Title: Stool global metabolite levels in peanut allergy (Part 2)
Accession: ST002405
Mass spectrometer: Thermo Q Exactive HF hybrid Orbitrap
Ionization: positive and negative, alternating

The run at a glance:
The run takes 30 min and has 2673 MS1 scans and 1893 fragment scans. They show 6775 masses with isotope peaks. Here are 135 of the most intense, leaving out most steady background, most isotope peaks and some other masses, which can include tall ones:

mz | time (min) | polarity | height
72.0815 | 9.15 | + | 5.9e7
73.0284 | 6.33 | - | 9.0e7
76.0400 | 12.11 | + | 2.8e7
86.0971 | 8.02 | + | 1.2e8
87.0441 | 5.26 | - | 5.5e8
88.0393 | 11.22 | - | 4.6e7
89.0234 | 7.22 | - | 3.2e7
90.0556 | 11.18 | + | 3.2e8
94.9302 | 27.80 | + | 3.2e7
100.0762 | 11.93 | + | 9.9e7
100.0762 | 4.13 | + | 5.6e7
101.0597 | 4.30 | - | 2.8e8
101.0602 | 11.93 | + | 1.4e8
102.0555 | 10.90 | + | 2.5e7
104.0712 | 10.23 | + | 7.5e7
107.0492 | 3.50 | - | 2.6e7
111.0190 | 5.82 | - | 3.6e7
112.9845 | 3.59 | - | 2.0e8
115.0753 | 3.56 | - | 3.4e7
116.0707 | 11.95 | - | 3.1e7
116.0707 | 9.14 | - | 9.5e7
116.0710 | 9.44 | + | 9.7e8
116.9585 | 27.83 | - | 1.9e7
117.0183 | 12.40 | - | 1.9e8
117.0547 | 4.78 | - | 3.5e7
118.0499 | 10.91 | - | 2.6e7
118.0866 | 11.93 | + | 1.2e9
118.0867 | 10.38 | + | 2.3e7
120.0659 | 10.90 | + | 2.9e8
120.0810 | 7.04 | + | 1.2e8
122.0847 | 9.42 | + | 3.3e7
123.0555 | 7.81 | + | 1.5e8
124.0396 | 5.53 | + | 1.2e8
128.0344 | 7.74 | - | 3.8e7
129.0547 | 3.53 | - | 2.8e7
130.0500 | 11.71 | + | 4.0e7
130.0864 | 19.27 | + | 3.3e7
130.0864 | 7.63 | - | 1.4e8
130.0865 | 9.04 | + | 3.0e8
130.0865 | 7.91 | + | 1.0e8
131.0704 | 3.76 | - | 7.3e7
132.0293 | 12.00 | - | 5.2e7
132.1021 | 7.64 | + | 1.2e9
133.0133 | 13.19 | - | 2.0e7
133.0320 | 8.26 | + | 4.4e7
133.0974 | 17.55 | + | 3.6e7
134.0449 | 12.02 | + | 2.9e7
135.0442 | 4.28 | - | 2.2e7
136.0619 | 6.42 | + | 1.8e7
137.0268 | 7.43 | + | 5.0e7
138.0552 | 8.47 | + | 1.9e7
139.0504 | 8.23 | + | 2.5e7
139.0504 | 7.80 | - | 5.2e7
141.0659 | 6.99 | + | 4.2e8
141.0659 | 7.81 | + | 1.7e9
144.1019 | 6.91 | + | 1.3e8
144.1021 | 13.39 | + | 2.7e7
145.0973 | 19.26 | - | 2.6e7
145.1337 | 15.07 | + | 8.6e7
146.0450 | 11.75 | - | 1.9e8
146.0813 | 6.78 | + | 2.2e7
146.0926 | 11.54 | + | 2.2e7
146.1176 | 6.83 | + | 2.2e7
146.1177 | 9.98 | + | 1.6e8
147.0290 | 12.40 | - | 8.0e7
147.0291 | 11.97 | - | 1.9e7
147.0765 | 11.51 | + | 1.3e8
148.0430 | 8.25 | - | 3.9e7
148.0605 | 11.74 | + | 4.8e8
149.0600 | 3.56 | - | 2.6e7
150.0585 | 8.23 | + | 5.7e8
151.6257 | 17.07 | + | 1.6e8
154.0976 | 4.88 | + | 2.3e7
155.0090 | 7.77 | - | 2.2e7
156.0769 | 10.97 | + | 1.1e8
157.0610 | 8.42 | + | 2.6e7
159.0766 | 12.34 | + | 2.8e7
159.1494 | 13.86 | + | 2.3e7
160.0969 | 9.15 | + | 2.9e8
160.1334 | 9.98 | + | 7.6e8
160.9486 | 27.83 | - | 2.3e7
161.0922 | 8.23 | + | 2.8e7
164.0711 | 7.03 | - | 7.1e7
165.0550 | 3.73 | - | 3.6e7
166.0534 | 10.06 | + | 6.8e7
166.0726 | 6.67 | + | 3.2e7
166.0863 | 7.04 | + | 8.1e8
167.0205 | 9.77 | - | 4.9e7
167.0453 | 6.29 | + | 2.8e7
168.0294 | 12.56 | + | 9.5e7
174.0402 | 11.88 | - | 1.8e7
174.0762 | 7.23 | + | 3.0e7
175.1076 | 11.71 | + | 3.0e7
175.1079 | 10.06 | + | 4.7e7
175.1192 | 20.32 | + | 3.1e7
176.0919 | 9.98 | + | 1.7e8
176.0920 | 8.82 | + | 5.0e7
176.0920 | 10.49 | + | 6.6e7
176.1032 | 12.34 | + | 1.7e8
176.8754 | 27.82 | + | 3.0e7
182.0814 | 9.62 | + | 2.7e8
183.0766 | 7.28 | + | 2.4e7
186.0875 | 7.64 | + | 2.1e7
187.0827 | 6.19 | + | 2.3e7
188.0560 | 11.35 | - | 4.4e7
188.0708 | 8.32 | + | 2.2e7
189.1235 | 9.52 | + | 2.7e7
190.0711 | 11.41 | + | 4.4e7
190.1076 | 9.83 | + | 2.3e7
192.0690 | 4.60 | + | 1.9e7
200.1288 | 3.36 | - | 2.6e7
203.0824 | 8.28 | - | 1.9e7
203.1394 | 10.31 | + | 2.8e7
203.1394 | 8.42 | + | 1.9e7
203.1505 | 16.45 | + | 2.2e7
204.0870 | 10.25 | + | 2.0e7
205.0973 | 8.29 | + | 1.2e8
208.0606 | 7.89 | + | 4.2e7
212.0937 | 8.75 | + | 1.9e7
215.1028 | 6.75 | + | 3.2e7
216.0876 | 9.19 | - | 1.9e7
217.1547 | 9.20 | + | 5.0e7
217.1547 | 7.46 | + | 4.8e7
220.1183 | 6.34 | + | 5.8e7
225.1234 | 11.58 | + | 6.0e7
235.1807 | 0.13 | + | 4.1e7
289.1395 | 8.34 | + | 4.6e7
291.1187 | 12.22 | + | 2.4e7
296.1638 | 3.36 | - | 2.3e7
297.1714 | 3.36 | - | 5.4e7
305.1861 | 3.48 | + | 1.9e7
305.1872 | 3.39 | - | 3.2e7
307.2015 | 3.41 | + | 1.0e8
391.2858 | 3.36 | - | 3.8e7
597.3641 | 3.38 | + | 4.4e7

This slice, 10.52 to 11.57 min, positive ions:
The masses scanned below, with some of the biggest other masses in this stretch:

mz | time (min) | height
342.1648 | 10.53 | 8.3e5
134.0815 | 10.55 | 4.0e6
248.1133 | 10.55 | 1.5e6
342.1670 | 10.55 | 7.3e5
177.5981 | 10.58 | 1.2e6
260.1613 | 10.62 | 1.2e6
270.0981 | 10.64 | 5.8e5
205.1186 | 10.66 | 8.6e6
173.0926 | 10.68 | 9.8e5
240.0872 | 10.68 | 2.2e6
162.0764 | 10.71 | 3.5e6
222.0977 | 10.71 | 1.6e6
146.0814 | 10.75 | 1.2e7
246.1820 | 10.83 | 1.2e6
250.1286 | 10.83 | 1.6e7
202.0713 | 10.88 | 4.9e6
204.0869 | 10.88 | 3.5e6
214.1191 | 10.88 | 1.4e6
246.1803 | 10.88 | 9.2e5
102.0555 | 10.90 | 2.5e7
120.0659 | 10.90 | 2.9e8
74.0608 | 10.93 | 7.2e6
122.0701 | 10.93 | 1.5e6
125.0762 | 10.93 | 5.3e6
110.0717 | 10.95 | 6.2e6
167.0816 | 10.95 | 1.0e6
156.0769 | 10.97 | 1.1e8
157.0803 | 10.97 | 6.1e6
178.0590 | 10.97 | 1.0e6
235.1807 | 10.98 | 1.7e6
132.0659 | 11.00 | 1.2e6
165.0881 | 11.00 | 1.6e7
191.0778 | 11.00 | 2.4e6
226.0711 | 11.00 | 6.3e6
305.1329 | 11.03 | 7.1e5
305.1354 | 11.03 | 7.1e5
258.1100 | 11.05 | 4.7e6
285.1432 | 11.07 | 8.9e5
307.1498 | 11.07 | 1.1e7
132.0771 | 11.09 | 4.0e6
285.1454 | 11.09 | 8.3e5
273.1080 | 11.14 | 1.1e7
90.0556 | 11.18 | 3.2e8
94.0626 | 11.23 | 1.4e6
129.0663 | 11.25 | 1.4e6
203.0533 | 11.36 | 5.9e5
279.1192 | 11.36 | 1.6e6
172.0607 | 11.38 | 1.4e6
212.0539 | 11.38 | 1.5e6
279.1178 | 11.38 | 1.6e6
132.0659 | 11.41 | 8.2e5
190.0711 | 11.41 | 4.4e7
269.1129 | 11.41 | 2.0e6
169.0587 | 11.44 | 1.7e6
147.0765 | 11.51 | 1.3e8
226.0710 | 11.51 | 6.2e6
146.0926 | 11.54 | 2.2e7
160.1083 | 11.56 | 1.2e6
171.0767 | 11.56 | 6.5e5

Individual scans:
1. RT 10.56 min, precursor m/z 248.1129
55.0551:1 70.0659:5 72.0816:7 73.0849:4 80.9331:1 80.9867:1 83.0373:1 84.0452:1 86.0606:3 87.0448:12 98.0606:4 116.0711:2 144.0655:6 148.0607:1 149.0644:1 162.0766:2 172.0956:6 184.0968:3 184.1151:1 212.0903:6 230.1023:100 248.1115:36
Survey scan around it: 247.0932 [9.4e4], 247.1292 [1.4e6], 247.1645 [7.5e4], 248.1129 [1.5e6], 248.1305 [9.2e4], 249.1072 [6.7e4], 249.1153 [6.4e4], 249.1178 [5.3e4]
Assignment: C10H18NO6+; most likely C10H17NO6 as [M+H]+. No structure assigned. A better scan would help confirm this.
Fragment ions:
- 70.0659 = C4H8N+ (C6H10O6 lost)
- 72.0816 = C4H10N+ (C6H8O6 lost)
- 87.0448 = C4H7O2+ (C6H11NO4 lost)
- 98.0606 = C5H8NO+ (C5H10O5 lost)
- 144.0655 = C6H10NO3+ (C4H8O3 lost)
- 230.1023 = C10H16NO5+ (H2O lost)
- 248.1115 = C10H18NO6+ precursor
Candidates for C10H17NO6 [M+H]+, with the chance of each:
- 12% CC(O)C(NC(=O)CCCCC(=O)O)C(=O)O (in silico)
- 5% CC(CCC(=O)O)C(=O)NC(C(=O)O)C(C)O
- 83% something else

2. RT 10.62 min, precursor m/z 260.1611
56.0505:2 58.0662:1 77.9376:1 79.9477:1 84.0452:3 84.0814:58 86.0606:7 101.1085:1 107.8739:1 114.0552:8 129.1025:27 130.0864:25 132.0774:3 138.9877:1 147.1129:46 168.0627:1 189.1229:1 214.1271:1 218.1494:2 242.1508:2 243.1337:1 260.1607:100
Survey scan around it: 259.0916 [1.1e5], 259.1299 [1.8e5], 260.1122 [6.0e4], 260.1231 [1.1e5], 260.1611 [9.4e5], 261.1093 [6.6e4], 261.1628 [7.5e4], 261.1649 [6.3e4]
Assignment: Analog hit: a known compound | NC(CCCCNC(=O)CCC(N)C(=O)O)C(=O)O | [M+H]+ | delta -15.9949 | -O. (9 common, 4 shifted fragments) Ion C11H22N3O4+, neutral C11H21N3O4. Probably one oxygen fewer (a deoxy form); the site is not known. The formula is firmer than the structure.
Fragment ions:
- 56.0505 = C3H6N+
- 84.0452 = C4H6NO+ (C7H16N2O3 lost)
- 84.0814 = C5H10N+ (C6H12N2O4 lost)
- 86.0606 = C4H8NO+ (C7H14N2O3 lost)
- 101.1085 = C5H13N2+ (C6H9NO4 lost)
- 114.0552 = C5H8NO2+ (C6H14N2O2 lost)
- 129.1025 = C6H13N2O+ (C5H9NO3 lost)
- 130.0864 = C6H12NO2+ (C5H10N2O2 lost)
- 147.1129 = C6H15N2O2+ (C5H7NO2 lost)
- 242.1508 = C11H20N3O3+ (H2O lost)
- 243.1337 = C11H19N2O4+ (NH3 lost)
- 260.1607 = C11H22N3O4+ precursor

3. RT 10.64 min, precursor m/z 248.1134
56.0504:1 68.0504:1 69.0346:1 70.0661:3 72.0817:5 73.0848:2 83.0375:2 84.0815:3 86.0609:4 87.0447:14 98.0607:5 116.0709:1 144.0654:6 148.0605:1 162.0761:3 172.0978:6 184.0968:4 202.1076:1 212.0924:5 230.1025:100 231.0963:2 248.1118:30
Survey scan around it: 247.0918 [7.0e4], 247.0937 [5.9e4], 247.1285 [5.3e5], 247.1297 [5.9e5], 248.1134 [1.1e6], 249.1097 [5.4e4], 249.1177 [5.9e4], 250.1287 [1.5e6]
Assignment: Tentative composition C11H14N5O2+.
Fragment ions:
- 72.0817 = C4H10N+ (C7H4N4O2 lost)
- 86.0609 = C4H8NO+ (C7H6N4O lost)
- 87.0447 = C4H7O2+ (C7H7N5 lost)
- 98.0607 = C5H8NO+ (C6H6N4O lost)
- 212.0924 = C11H10N5+ (2 H2O lost)
- 230.1025 = C11H12N5O+ (H2O lost)
- 248.1118 = C11H14N5O2+ precursor

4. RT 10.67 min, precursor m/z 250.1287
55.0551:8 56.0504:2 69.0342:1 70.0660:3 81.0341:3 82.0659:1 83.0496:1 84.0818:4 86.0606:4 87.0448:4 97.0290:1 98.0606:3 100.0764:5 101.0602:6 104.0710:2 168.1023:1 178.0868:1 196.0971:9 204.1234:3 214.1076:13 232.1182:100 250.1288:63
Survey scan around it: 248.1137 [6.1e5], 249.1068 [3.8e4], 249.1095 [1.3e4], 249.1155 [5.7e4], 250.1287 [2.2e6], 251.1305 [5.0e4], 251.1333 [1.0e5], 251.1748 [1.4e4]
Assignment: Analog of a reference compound (CCNC(C=O)C(O)C(O)C(O)CO); mass difference +42.0106, +C2H2O. (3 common, 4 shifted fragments) Likely C10H19NO6, observed as [M+H]+. The formula is firmer than the structure.
Fragment ions:
- 84.0818 = C5H10N+ (C5H10O6 lost)
- 86.0606 = C4H8NO+ (C6H12O5 lost)
- 100.0764 = C5H10NO+ (C5H10O5 lost)
- 168.1023 = C9H14NO2+
- 196.0971 = C10H14NO3+ (3 H2O lost)
- 214.1076 = C10H16NO4+ (2 H2O lost)
- 232.1182 = C10H18NO5+ (H2O lost)
- 250.1288 = C10H20NO6+ precursor

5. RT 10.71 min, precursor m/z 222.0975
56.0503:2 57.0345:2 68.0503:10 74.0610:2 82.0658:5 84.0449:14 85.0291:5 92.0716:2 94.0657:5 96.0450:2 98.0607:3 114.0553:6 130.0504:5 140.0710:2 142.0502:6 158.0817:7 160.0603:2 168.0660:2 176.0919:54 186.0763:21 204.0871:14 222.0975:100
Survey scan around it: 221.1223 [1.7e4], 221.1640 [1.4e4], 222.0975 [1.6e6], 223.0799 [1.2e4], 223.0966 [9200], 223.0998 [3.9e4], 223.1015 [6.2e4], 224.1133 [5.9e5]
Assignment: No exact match. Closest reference: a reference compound, O=C(O)CCCC(NCC(O)CO)C(=O)O ([M+H]+ 236.1129), shifted by -14.0157 (-CH2). 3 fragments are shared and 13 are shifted. Likely C8H15NO6, observed as [M+H]+. Probably one CH2 fewer (demethylated form or lower homolog); the site is not known. The link is tentative.
Fragment ions:
- 56.0503 = C3H6N+ (C5H10O6 lost)
- 74.0610 = C3H8NO+ (C5H8O5 lost)
- 84.0449 = C4H6NO+ (C4H10O5 lost)
- 96.0450 = C5H6NO+
- 98.0607 = C5H8NO+ (C3H8O5 lost)
- 114.0553 = C5H8NO2+ (C3H8O4 lost)
- 130.0504 = C5H8NO3+ (C3H8O3 lost)
- 140.0710 = C7H10NO2+
- 142.0502 = C6H8NO3+
- 158.0817 = C7H12NO3+ (CH2O2 + H2O lost)
- 160.0603 = C6H10NO4+ (C2H6O2 lost)
- 168.0660 = C8H10NO3+ (3 H2O lost)
- 176.0919 = C7H14NO4+ (CH2O2 lost)
- 186.0763 = C8H12NO4+ (2 H2O lost)
- 204.0871 = C8H14NO5+ (H2O lost)
- 222.0975 = C8H16NO6+ precursor

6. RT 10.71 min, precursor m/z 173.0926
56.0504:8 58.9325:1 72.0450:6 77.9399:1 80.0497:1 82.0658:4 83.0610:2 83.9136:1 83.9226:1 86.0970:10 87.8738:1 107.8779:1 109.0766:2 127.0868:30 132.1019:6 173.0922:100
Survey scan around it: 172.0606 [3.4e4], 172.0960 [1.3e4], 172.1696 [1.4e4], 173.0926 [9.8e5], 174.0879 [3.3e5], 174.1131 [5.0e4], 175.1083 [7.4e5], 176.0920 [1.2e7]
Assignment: C7H13N2O3+; most likely C7H12N2O3 as [M+H]+. No structure assigned.
Fragment ions:
- 56.0504 = C3H6N+ (C4H7NO3 lost)
- 72.0450 = C3H6NO+ (C4H7NO2 lost)
- 82.0658 = C5H8N+ (C2H5NO3 lost)
- 83.0610 = C4H7N2+ (C3H6O3 lost)
- 86.0970 = C5H12N+ (C2HNO3 lost)
- 109.0766 = C6H9N2+ (CH2O2 + H2O lost)
- 127.0868 = C6H11N2O+ (CH2O2 lost)
- 173.0922 = C7H13N2O3+ precursor

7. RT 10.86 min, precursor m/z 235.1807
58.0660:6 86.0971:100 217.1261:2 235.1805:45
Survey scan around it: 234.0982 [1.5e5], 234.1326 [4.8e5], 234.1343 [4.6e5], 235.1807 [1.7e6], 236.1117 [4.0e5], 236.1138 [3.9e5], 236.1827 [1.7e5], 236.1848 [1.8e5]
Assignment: C14H23N2O+; most likely C14H22N2O as [M+H]+. No structure assigned.
Fragment ions:
- 58.0660 = C3H8N+ (C11H15NO lost)
- 86.0971 = C5H12N+ (C9H11NO lost)
- 235.1805 = C14H23N2O+ precursor

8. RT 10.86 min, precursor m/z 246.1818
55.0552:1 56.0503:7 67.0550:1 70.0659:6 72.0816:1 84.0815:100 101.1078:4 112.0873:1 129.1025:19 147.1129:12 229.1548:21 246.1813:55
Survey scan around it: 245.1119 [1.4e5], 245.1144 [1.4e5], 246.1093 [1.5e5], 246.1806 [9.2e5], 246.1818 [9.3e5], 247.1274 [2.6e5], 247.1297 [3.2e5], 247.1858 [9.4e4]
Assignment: C11H24N3O3+; most likely C11H23N3O3 as [M+H]+. No structure assigned.
Fragment ions:
- 56.0503 = C3H6N+ (C8H18N2O3 lost)
- 70.0659 = C4H8N+ (C7H16N2O3 lost)
- 84.0815 = C5H10N+ (C6H14N2O3 lost)
- 129.1025 = C6H13N2O+ (C5H11NO2 lost)
- 147.1129 = C6H15N2O2+ (C5H9NO lost)
- 229.1548 = C11H21N2O3+ (NH3 lost)
- 246.1813 = C11H24N3O3+ precursor

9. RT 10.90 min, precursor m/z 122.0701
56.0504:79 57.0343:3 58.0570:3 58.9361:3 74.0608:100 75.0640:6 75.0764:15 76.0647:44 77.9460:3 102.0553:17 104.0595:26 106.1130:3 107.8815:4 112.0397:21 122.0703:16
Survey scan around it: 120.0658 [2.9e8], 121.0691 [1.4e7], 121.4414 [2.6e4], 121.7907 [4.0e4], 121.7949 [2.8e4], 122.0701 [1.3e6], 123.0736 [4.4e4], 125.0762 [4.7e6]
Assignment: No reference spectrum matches. No formula scored well. Neutral losses: H2O to 104.0595, CH2O2 to 76.0647. Fragments with one fitting formula: 74.0608 C3H8NO+, 56.0504 C3H6N+.

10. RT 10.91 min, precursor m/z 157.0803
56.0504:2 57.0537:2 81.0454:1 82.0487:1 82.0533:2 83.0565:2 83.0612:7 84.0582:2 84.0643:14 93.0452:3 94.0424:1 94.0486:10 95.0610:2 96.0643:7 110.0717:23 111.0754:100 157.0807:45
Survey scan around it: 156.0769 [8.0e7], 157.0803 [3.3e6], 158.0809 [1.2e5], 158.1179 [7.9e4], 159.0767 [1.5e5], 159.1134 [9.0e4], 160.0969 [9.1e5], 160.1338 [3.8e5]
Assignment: Composition C6H10N3O2+; not identified further. The selected precursor is its M+1 isotope peak.

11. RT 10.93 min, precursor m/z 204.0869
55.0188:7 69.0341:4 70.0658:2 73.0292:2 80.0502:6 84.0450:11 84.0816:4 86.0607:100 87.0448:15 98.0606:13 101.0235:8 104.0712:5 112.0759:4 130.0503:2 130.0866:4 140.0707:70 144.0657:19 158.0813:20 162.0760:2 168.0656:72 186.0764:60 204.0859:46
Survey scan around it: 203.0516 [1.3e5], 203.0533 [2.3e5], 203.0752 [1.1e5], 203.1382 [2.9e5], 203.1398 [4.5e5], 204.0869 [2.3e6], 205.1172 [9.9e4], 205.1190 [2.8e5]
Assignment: C8H14NO5+; most likely C8H13NO5 as [M+H]+. No structure assigned.
Fragment ions:
- 55.0188 = C3H3O+ (C5H11NO4 lost)
- 69.0341 = C4H5O+ (C4H9NO4 lost)
- 80.0502 = C5H6N+ (C3H8O5 lost)
- 84.0450 = C4H6NO+ (C4H8O4 lost)
- 86.0607 = C4H8NO+ (C4H6O4 lost)
- 87.0448 = C4H7O2+ (C4H7NO3 lost)
- 98.0606 = C5H8NO+ (C3H6O4 lost)
- 101.0235 = C4H5O3+ (C4H9NO2 lost)
- 104.0712 = C4H10NO2+ (C4H4O3 lost)
- 112.0759 = C6H10NO+ (C2H4O4 lost)
- 130.0866 = C6H12NO2+ (C2H2O3 lost)
- 140.0707 = C7H10NO2+ (CH2O2 + H2O lost)
- 144.0657 = C6H10NO3+ (C2H4O2 lost)
- 158.0813 = C7H12NO3+ (CH2O2 lost)
- 168.0656 = C8H10NO3+ (2 H2O lost)
- 186.0764 = C8H12NO4+ (H2O lost)
- 204.0859 = C8H14NO5+ precursor
Candidates for C8H13NO5 [M+H]+, with the chance of each:
- 11% 4-(3-carboxypropylamino)-4-oxobutanoic acid, O=C(O)CCCNC(=O)CCC(=O)O (in silico)
- 89% something else

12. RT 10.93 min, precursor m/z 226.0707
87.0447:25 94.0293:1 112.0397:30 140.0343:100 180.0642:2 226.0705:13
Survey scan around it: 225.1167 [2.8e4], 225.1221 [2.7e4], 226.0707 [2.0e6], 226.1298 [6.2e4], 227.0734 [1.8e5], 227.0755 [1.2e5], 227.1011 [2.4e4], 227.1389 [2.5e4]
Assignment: C10H12NO5+; most likely C10H11NO5 as [M+H]+. No structure assigned. Likely class: Pyridines and derivatives.
Fragment ions:
- 87.0447 = C4H7O2+ (C6H5NO3 lost)
- 112.0397 = C5H6NO2+ (C5H6O3 lost)
- 140.0343 = C6H6NO3+ (C4H6O2 lost)
- 226.0705 = C10H12NO5+ precursor
Candidates for C10H11NO5 [M+H]+, with the chance of each:
- 14% O=C(O)CCCOC(=O)c1cccnc1O (in silico)
- 86% something else

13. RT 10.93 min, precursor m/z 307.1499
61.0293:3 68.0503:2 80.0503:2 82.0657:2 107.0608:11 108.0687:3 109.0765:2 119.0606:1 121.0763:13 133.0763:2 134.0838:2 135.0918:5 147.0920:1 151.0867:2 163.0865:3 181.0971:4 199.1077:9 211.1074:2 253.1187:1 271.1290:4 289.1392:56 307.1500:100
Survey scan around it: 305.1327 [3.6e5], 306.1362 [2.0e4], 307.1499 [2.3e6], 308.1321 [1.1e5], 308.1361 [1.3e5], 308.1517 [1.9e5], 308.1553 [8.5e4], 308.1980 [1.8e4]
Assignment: Ion C12H23N2O7+; neutral C12H22N2O7, RDBE 3; structure open.
Fragment ions:
- 61.0293 = C2H5O2+
- 68.0503 = C4H6N+
- 107.0608 = C6H7N2+
- 121.0763 = C7H9N2+
- 133.0763 = C8H9N2+
- 135.0918 = C8H11N2+
- 163.0865 = C9H11N2O+
- 181.0971 = C9H13N2O2+
- 199.1077 = C9H15N2O3+ (C3H8O4 lost)
- 271.1290 = C12H19N2O5+ (2 H2O lost)
- 289.1392 = C12H21N2O6+ (H2O lost)
- 307.1500 = C12H23N2O7+ precursor

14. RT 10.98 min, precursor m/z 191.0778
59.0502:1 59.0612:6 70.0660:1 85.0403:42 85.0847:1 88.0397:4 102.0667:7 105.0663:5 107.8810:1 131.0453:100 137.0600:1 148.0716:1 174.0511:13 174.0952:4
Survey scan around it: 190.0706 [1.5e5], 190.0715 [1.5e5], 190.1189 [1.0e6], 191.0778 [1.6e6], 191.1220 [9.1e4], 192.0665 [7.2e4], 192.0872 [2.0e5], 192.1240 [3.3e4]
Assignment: C5H11N4O4+; most likely C5H10N4O4 as [M+H]+. No structure assigned. Likely class: Carboxylic acids and derivatives.
Fragment ions:
- 59.0612 = C2H7N2+ (C3H4N2O4 lost)
- 85.0403 = C3H5N2O+ (C2H6N2O3 lost)
- 102.0667 = C3H8N3O+ (C2H3NO3 lost)
- 105.0663 = C3H9N2O2+ (C2H2N2O2 lost)
- 131.0453 = C4H7N2O3+ (CH4N2O lost)
- 174.0511 = C5H8N3O4+ (NH3 lost)
Candidates for C5H10N4O4 [M+H]+, with the chance of each:
- 11% 2,3-bis(carbamoylamino)propanoic acid, NC(=O)NCC(NC(N)=O)C(=O)O (in silico)
- 9% NC(=O)NC(=O)NCC(N)C(=O)O (in silico)
- 80% something else

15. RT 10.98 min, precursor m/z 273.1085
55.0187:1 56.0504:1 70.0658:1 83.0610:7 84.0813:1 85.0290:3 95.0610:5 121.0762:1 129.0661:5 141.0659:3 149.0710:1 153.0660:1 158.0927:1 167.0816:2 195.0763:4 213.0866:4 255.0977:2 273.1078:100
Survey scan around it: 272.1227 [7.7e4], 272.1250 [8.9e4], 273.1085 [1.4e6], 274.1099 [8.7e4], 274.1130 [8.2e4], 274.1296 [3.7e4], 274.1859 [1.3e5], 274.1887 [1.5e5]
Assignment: Tentative composition C11H17N2O6+.
Fragment ions:
- 55.0187 = C3H3O+
- 56.0504 = C3H6N+
- 70.0658 = C4H8N+
- 83.0610 = C4H7N2+ (C7H10O6 lost)
- 84.0813 = C5H10N+ (C6H7NO6 lost)
- 85.0290 = C4H5O2+ (C7H12N2O4 lost)
- 95.0610 = C5H7N2+ (C6H10O6 lost)
- 121.0762 = C7H9N2+ (C4H8O6 lost)
- 129.0661 = C5H9N2O2+ (C6H8O4 lost)
- 141.0659 = C6H9N2O2+ (C5H8O4 lost)
- 149.0710 = C8H9N2O+ (C3H8O5 lost)
- 153.0660 = C7H9N2O2+ (C4H8O4 lost)
- 167.0816 = C8H11N2O2+ (C3H6O4 lost)
- 195.0763 = C9H11N2O3+ (C2H6O3 lost)
- 213.0866 = C9H13N2O4+ (C2H4O2 lost)
- 255.0977 = C11H15N2O5+ (H2O lost)
- 273.1078 = C11H17N2O6+ precursor

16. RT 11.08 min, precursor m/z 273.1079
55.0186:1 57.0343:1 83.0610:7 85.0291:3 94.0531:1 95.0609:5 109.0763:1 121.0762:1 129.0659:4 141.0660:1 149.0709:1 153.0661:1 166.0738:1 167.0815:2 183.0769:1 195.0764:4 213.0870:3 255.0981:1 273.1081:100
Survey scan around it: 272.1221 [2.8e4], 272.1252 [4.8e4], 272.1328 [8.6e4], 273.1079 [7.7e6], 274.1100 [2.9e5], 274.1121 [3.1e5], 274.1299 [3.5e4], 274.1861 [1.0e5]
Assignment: Tentative composition C11H17N2O6+.
Fragment ions:
- 55.0186 = C3H3O+
- 57.0343 = C3H5O+
- 83.0610 = C4H7N2+ (C7H10O6 lost)
- 85.0291 = C4H5O2+ (C7H12N2O4 lost)
- 94.0531 = C5H6N2+•
- 95.0609 = C5H7N2+ (C6H10O6 lost)
- 109.0763 = C6H9N2+ (C5H8O6 lost)
- 121.0762 = C7H9N2+ (C4H8O6 lost)
- 129.0659 = C5H9N2O2+ (C6H8O4 lost)
- 141.0660 = C6H9N2O2+ (C5H8O4 lost)
- 149.0709 = C8H9N2O+ (C3H8O5 lost)
- 153.0661 = C7H9N2O2+ (C4H8O4 lost)
- 166.0738 = C8H10N2O2+•
- 167.0815 = C8H11N2O2+ (C3H6O4 lost)
- 183.0769 = C8H11N2O3+ (C3H6O3 lost)
- 195.0764 = C9H11N2O3+ (C2H6O3 lost)
- 213.0870 = C9H13N2O4+ (C2H4O2 lost)
- 255.0981 = C11H15N2O5+ (H2O lost)
- 273.1081 = C11H17N2O6+ precursor

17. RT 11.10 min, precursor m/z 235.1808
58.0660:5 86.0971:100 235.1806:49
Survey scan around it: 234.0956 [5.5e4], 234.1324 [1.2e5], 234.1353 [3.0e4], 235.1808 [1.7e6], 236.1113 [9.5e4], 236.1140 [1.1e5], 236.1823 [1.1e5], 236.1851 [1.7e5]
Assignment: C14H23N2O+; most likely C14H22N2O as [M+H]+. No structure assigned.
Fragment ions:
- 58.0660 = C3H8N+ (C11H15NO lost)
- 86.0971 = C5H12N+ (C9H11NO lost)
- 235.1806 = C14H23N2O+ precursor

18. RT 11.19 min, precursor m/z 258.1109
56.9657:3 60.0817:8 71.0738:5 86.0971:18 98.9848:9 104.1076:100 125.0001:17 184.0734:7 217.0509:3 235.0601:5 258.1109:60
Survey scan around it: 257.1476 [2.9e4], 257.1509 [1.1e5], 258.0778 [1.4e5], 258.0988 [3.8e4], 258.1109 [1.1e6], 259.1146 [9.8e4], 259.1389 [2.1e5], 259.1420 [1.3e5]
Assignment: [M+H]+, C8H20NO6P, C[N+](C)(C)CCOP(=O)([O-])OCC(O)CO, Glycero-3-phosphocholine [level 2]. Belongs to Lipids and lipid-like molecules > Glycerophospholipids.
Fragment ions:
- 60.0817 = C3H10N+ (C5H11O6P lost)
- 86.0971 = C5H12N+ (C3H9O6P lost)
- 98.9848 = H4O4P+ (C8H17NO2 lost)
- 104.1076 = C5H14NO+ (C3H7O5P lost)
- 125.0001 = C2H6O4P+ (C6H15NO2 lost)
- 184.0734 = C5H15NO4P+ (C3H6O2 lost)
- 258.1109 = C8H21NO6P+ precursor

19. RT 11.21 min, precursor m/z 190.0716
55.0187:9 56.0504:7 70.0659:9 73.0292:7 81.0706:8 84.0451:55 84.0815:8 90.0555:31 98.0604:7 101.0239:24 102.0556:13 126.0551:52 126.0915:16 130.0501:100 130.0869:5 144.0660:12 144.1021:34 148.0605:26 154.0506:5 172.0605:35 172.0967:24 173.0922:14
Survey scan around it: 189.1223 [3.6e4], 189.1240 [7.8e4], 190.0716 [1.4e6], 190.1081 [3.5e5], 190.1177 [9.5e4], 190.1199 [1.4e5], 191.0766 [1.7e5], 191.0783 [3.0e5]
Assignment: [M+H]+ of C7H11NO5; best candidate, uncertain: 4-(1-carboxyethylamino)-4-oxobutanoic acid, CC(NC(=O)CCC(=O)O)C(=O)O. Likely class: Carboxylic acids and derivatives.
Fragment ions:
- 55.0187 = C3H3O+ (C4H9NO4 lost)
- 56.0504 = C3H6N+ (C4H6O5 lost)
- 70.0659 = C4H8N+ (C3H4O5 lost)
- 73.0292 = C3H5O2+ (C4H7NO3 lost)
- 81.0706 = C6H9+ (CH3NO5 lost)
- 84.0451 = C4H6NO+ (C3H6O4 lost)
- 84.0815 = C5H10N+ (C2H2O5 lost)
- 90.0555 = C3H8NO2+ (C4H4O3 lost)
- 98.0604 = C5H8NO+ (C2H4O4 lost)
- 101.0239 = C4H5O3+ (C3H7NO2 lost)
- 102.0556 = C4H8NO2+ (C3H4O3 lost)
- 126.0551 = C6H8NO2+ (CH2O2 + H2O lost)
- 130.0501 = C5H8NO3+ (C2H4O2 lost)
- 144.0660 = C6H10NO3+ (CH2O2 lost)
- 148.0605 = C5H10NO4+ (C2H2O lost)
- 154.0506 = C7H8NO3+ (2 H2O lost)
- 172.0605 = C7H10NO4+ (H2O lost)
Candidates for C7H11NO5 [M+H]+, with the chance of each:
- 65% 4-(1-carboxyethylamino)-4-oxobutanoic acid, CC(NC(=O)CCC(=O)O)C(=O)O
- 35% something else

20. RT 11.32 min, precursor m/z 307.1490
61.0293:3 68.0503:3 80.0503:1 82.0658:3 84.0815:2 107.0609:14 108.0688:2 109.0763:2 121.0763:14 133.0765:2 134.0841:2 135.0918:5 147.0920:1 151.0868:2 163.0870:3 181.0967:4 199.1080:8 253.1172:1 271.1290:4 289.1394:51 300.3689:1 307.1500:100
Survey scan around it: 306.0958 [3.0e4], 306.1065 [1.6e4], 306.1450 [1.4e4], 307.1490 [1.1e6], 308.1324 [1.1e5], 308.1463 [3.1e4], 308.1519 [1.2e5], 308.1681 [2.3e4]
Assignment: C12H23N2O7+; most likely C12H22N2O7 as [M+H]+. No structure assigned. A better scan would help confirm this.
Fragment ions:
- 61.0293 = C2H5O2+
- 68.0503 = C4H6N+
- 82.0658 = C5H8N+
- 84.0815 = C5H10N+
- 107.0609 = C6H7N2+
- 121.0763 = C7H9N2+
- 133.0765 = C8H9N2+
- 135.0918 = C8H11N2+
- 163.0870 = C9H11N2O+
- 181.0967 = C9H13N2O2+
- 199.1080 = C9H15N2O3+ (C3H8O4 lost)
- 271.1290 = C12H19N2O5+ (2 H2O lost)
- 289.1394 = C12H21N2O6+ (H2O lost)
- 307.1500 = C12H23N2O7+ precursor

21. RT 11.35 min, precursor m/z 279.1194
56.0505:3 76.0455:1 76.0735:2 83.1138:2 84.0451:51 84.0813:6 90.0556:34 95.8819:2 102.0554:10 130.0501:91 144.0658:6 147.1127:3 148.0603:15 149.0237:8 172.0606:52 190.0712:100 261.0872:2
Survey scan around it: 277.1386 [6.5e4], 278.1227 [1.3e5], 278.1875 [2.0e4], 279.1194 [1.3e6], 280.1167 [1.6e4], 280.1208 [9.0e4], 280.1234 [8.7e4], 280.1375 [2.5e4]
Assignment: Tentative composition C10H19N2O7+. Likely class: Carboxylic acids and derivatives.
Fragment ions:
- 84.0451 = C4H6NO+ (C6H13NO6 lost)
- 84.0813 = C5H10N+ (C5H9NO7 lost)
- 90.0556 = C3H8NO2+ (C7H11NO5 lost)
- 102.0554 = C4H8NO2+ (C6H11NO5 lost)
- 130.0501 = C5H8NO3+ (C5H11NO4 lost)
- 144.0658 = C6H10NO3+ (C4H9NO4 lost)
- 148.0603 = C5H10NO4+ (C5H9NO3 lost)
- 149.0237 = C8H5O3+
- 172.0606 = C7H10NO4+ (C3H9NO3 lost)
- 190.0712 = C7H12NO5+ (C3H7NO2 lost)

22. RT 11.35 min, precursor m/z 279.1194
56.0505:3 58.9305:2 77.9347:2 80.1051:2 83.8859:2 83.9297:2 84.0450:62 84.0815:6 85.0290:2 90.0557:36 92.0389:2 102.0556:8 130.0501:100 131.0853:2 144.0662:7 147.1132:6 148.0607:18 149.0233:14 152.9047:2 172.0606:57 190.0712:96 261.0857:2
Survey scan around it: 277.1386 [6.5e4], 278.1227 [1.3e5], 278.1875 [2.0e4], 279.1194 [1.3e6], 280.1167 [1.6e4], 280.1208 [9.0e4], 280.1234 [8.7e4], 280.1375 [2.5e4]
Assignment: Tentative composition C10H19N2O7+.
Fragment ions:
- 84.0450 = C4H6NO+ (C6H13NO6 lost)
- 84.0815 = C5H10N+ (C5H9NO7 lost)
- 90.0557 = C3H8NO2+ (C7H11NO5 lost)
- 102.0556 = C4H8NO2+ (C6H11NO5 lost)
- 130.0501 = C5H8NO3+ (C5H11NO4 lost)
- 144.0662 = C6H10NO3+ (C4H9NO4 lost)
- 147.1132 = C6H15N2O2+ (C4H4O5 lost)
- 148.0607 = C5H10NO4+ (C5H9NO3 lost)
- 149.0233 = C8H5O3+
- 172.0606 = C7H10NO4+ (C3H9NO3 lost)
- 190.0712 = C7H12NO5+ (C3H7NO2 lost)

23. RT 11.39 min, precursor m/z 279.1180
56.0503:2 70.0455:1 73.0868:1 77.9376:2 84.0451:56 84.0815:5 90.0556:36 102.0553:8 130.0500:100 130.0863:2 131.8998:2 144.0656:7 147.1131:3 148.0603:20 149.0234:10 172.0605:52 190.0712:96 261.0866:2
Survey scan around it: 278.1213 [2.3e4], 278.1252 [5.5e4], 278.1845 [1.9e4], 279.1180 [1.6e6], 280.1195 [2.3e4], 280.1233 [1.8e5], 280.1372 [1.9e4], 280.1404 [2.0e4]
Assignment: Tentative composition C10H19N2O7+.
Fragment ions:
- 84.0451 = C4H6NO+ (C6H13NO6 lost)
- 84.0815 = C5H10N+ (C5H9NO7 lost)
- 90.0556 = C3H8NO2+ (C7H11NO5 lost)
- 102.0553 = C4H8NO2+ (C6H11NO5 lost)
- 130.0500 = C5H8NO3+ (C5H11NO4 lost)
- 144.0656 = C6H10NO3+ (C4H9NO4 lost)
- 148.0603 = C5H10NO4+ (C5H9NO3 lost)
- 149.0234 = C8H5O3+
- 172.0605 = C7H10NO4+ (C3H9NO3 lost)
- 190.0712 = C7H12NO5+ (C3H7NO2 lost)

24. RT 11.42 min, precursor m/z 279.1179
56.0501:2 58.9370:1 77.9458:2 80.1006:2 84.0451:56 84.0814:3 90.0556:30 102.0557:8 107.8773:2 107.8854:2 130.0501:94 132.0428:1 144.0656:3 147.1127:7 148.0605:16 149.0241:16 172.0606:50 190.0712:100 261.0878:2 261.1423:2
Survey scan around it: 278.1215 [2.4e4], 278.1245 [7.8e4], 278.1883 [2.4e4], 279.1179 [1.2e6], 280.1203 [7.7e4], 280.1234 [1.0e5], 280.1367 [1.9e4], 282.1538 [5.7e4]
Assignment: Tentative composition C10H19N2O7+. Likely class: Carboxylic acids and derivatives.
Fragment ions:
- 84.0451 = C4H6NO+ (C6H13NO6 lost)
- 90.0556 = C3H8NO2+ (C7H11NO5 lost)
- 102.0557 = C4H8NO2+ (C6H11NO5 lost)
- 130.0501 = C5H8NO3+ (C5H11NO4 lost)
- 147.1127 = C6H15N2O2+ (C4H4O5 lost)
- 148.0605 = C5H10NO4+ (C5H9NO3 lost)
- 149.0241 = C8H5O3+
- 172.0606 = C7H10NO4+ (C3H9NO3 lost)
- 190.0712 = C7H12NO5+ (C3H7NO2 lost)

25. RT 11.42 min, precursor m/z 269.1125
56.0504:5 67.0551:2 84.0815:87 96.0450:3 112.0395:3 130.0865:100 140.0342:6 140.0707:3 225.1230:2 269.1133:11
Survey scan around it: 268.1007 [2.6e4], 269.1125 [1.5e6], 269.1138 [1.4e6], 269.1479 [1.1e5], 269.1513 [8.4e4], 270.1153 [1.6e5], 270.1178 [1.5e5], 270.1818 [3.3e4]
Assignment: C12H17N2O5+; most likely C12H16N2O5 as [M+H]+. No structure assigned. Likely class: Carboxylic acids and derivatives. The spectrum may be mixed.
Fragment ions:
- 56.0504 = C3H6N+
- 84.0815 = C5H10N+ (C7H7NO5 lost)
- 130.0865 = C6H12NO2+ (C6H5NO3 lost)
- 140.0342 = C6H6NO3+ (C6H11NO2 lost)
- 269.1133 = C12H17N2O5+ precursor
Candidates for C12H16N2O5 [M+H]+, with the chance of each:
- 25% NC(CCCCn1cc(C(=O)O)ccc1=O)C(=O)O
- 3% NC(CCCCn1c(C(=O)O)cccc1=O)C(=O)O (in silico)
- 72% something else

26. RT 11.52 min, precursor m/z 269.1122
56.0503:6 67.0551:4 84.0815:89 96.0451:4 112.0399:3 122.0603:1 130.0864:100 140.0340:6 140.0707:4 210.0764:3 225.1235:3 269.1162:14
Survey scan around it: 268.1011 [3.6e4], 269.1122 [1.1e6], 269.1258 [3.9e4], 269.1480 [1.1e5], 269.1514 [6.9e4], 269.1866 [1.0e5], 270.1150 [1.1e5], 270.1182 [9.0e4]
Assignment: C12H17N2O5+; most likely C12H16N2O5 as [M+H]+. No structure assigned. Likely class: Carboxylic acids and derivatives.
Fragment ions:
- 56.0503 = C3H6N+
- 67.0551 = C5H7+
- 84.0815 = C5H10N+ (C7H7NO5 lost)
- 130.0864 = C6H12NO2+ (C6H5NO3 lost)
- 140.0340 = C6H6NO3+ (C6H11NO2 lost)
- 269.1162 = C12H17N2O5+ precursor
Candidates for C12H16N2O5 [M+H]+, with the chance of each:
- 25% NC(CCCCn1cc(C(=O)O)ccc1=O)C(=O)O
- 3% NC(CCCCn1c(C(=O)O)cccc1=O)C(=O)O (in silico)
- 72% something else

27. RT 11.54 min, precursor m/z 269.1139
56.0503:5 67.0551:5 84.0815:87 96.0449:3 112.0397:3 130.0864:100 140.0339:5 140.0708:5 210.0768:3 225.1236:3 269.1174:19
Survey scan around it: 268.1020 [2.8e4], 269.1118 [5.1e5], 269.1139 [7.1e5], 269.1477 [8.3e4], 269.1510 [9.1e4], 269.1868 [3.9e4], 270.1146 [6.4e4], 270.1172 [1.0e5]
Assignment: C12H17N2O5+; most likely C12H16N2O5 as [M+H]+. No structure assigned. Likely class: Carboxylic acids and derivatives. The spectrum may be mixed.
Fragment ions:
- 56.0503 = C3H6N+
- 67.0551 = C5H7+
- 84.0815 = C5H10N+ (C7H7NO5 lost)
- 130.0864 = C6H12NO2+ (C6H5NO3 lost)
- 140.0339 = C6H6NO3+ (C6H11NO2 lost)
- 140.0708 = C7H10NO2+ (C5H7NO3 lost)
Candidates for C12H16N2O5 [M+H]+, with the chance of each:
- 25% NC(CCCCn1cc(C(=O)O)ccc1=O)C(=O)O
- 3% NC(CCCCn1c(C(=O)O)cccc1=O)C(=O)O (in silico)
- 72% something else

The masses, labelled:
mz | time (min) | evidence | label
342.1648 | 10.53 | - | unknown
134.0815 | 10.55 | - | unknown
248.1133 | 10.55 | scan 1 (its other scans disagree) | probably C10H17NO6 [M+H]+
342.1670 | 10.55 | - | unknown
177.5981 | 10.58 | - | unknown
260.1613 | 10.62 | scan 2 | probably C11H21N3O4 [M+H]+
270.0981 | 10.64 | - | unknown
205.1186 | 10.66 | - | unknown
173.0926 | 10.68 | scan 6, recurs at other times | probably C7H12N2O3 [M+H]+ (perhaps background, or a peak's tail)
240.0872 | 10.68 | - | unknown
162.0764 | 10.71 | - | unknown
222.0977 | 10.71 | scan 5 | probably C8H15NO6 [M+H]+
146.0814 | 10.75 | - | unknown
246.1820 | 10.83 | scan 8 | probably C11H23N3O3 [M+H]+
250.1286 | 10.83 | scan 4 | probably C10H19NO6 [M+H]+
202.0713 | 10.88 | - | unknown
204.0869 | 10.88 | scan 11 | probably C8H13NO5 [M+H]+
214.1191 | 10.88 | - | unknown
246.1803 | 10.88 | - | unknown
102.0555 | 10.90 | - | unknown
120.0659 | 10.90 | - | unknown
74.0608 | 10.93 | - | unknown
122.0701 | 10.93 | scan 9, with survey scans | probably an isotope peak of 120.0659
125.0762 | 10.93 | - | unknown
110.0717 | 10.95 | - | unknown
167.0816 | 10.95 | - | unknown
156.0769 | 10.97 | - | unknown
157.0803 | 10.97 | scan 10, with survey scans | probably an isotope peak of 156.0769
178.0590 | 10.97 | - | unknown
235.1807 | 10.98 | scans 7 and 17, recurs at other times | probably C14H22N2O [M+H]+ (perhaps background, or a peak's tail)
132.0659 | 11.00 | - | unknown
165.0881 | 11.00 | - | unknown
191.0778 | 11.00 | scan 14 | probably C5H10N4O4 [M+H]+
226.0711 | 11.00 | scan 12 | probably C10H11NO5 [M+H]+
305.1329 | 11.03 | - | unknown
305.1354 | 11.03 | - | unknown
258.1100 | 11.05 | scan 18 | putatively Glycero-3-phosphocholine, C8H20NO6P [M+H]+
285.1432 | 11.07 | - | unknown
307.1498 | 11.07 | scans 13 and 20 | probably C12H22N2O7 [M+H]+
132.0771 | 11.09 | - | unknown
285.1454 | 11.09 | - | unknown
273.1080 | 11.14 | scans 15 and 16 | tentatively C11H17N2O6+
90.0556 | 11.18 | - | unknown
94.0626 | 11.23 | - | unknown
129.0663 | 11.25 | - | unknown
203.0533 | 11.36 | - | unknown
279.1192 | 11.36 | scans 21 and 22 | tentatively C10H19N2O7+
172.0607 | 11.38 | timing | probably [M+H-H2O]+ of the molecule that gives 190.0711 (tentatively 4-(1-carboxyethylamino)-4-oxobutanoic acid)
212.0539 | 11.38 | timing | probably [M+Na]+ of the molecule that gives 190.0711 (tentatively 4-(1-carboxyethylamino)-4-oxobutanoic acid)
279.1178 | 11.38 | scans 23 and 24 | tentatively C10H19N2O7+
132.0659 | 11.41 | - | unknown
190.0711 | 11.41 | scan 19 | tentatively 4-(1-carboxyethylamino)-4-oxobutanoic acid, C7H11NO5 [M+H]+
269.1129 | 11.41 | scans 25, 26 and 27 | probably C12H16N2O5 [M+H]+ (the spectrum may be mixed)
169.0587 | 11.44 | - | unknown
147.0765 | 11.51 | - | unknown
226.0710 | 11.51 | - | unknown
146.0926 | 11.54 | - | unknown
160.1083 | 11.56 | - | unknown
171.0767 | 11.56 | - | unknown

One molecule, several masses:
- At 11.41 min, 3 masses probably come from one molecule, tentatively 4-(1-carboxyethylamino)-4-oxobutanoic acid (C7H11NO5): 190.0711 [M+H]+, 212.0539 [M+Na]+ and 172.0607 [M+H-H2O]+.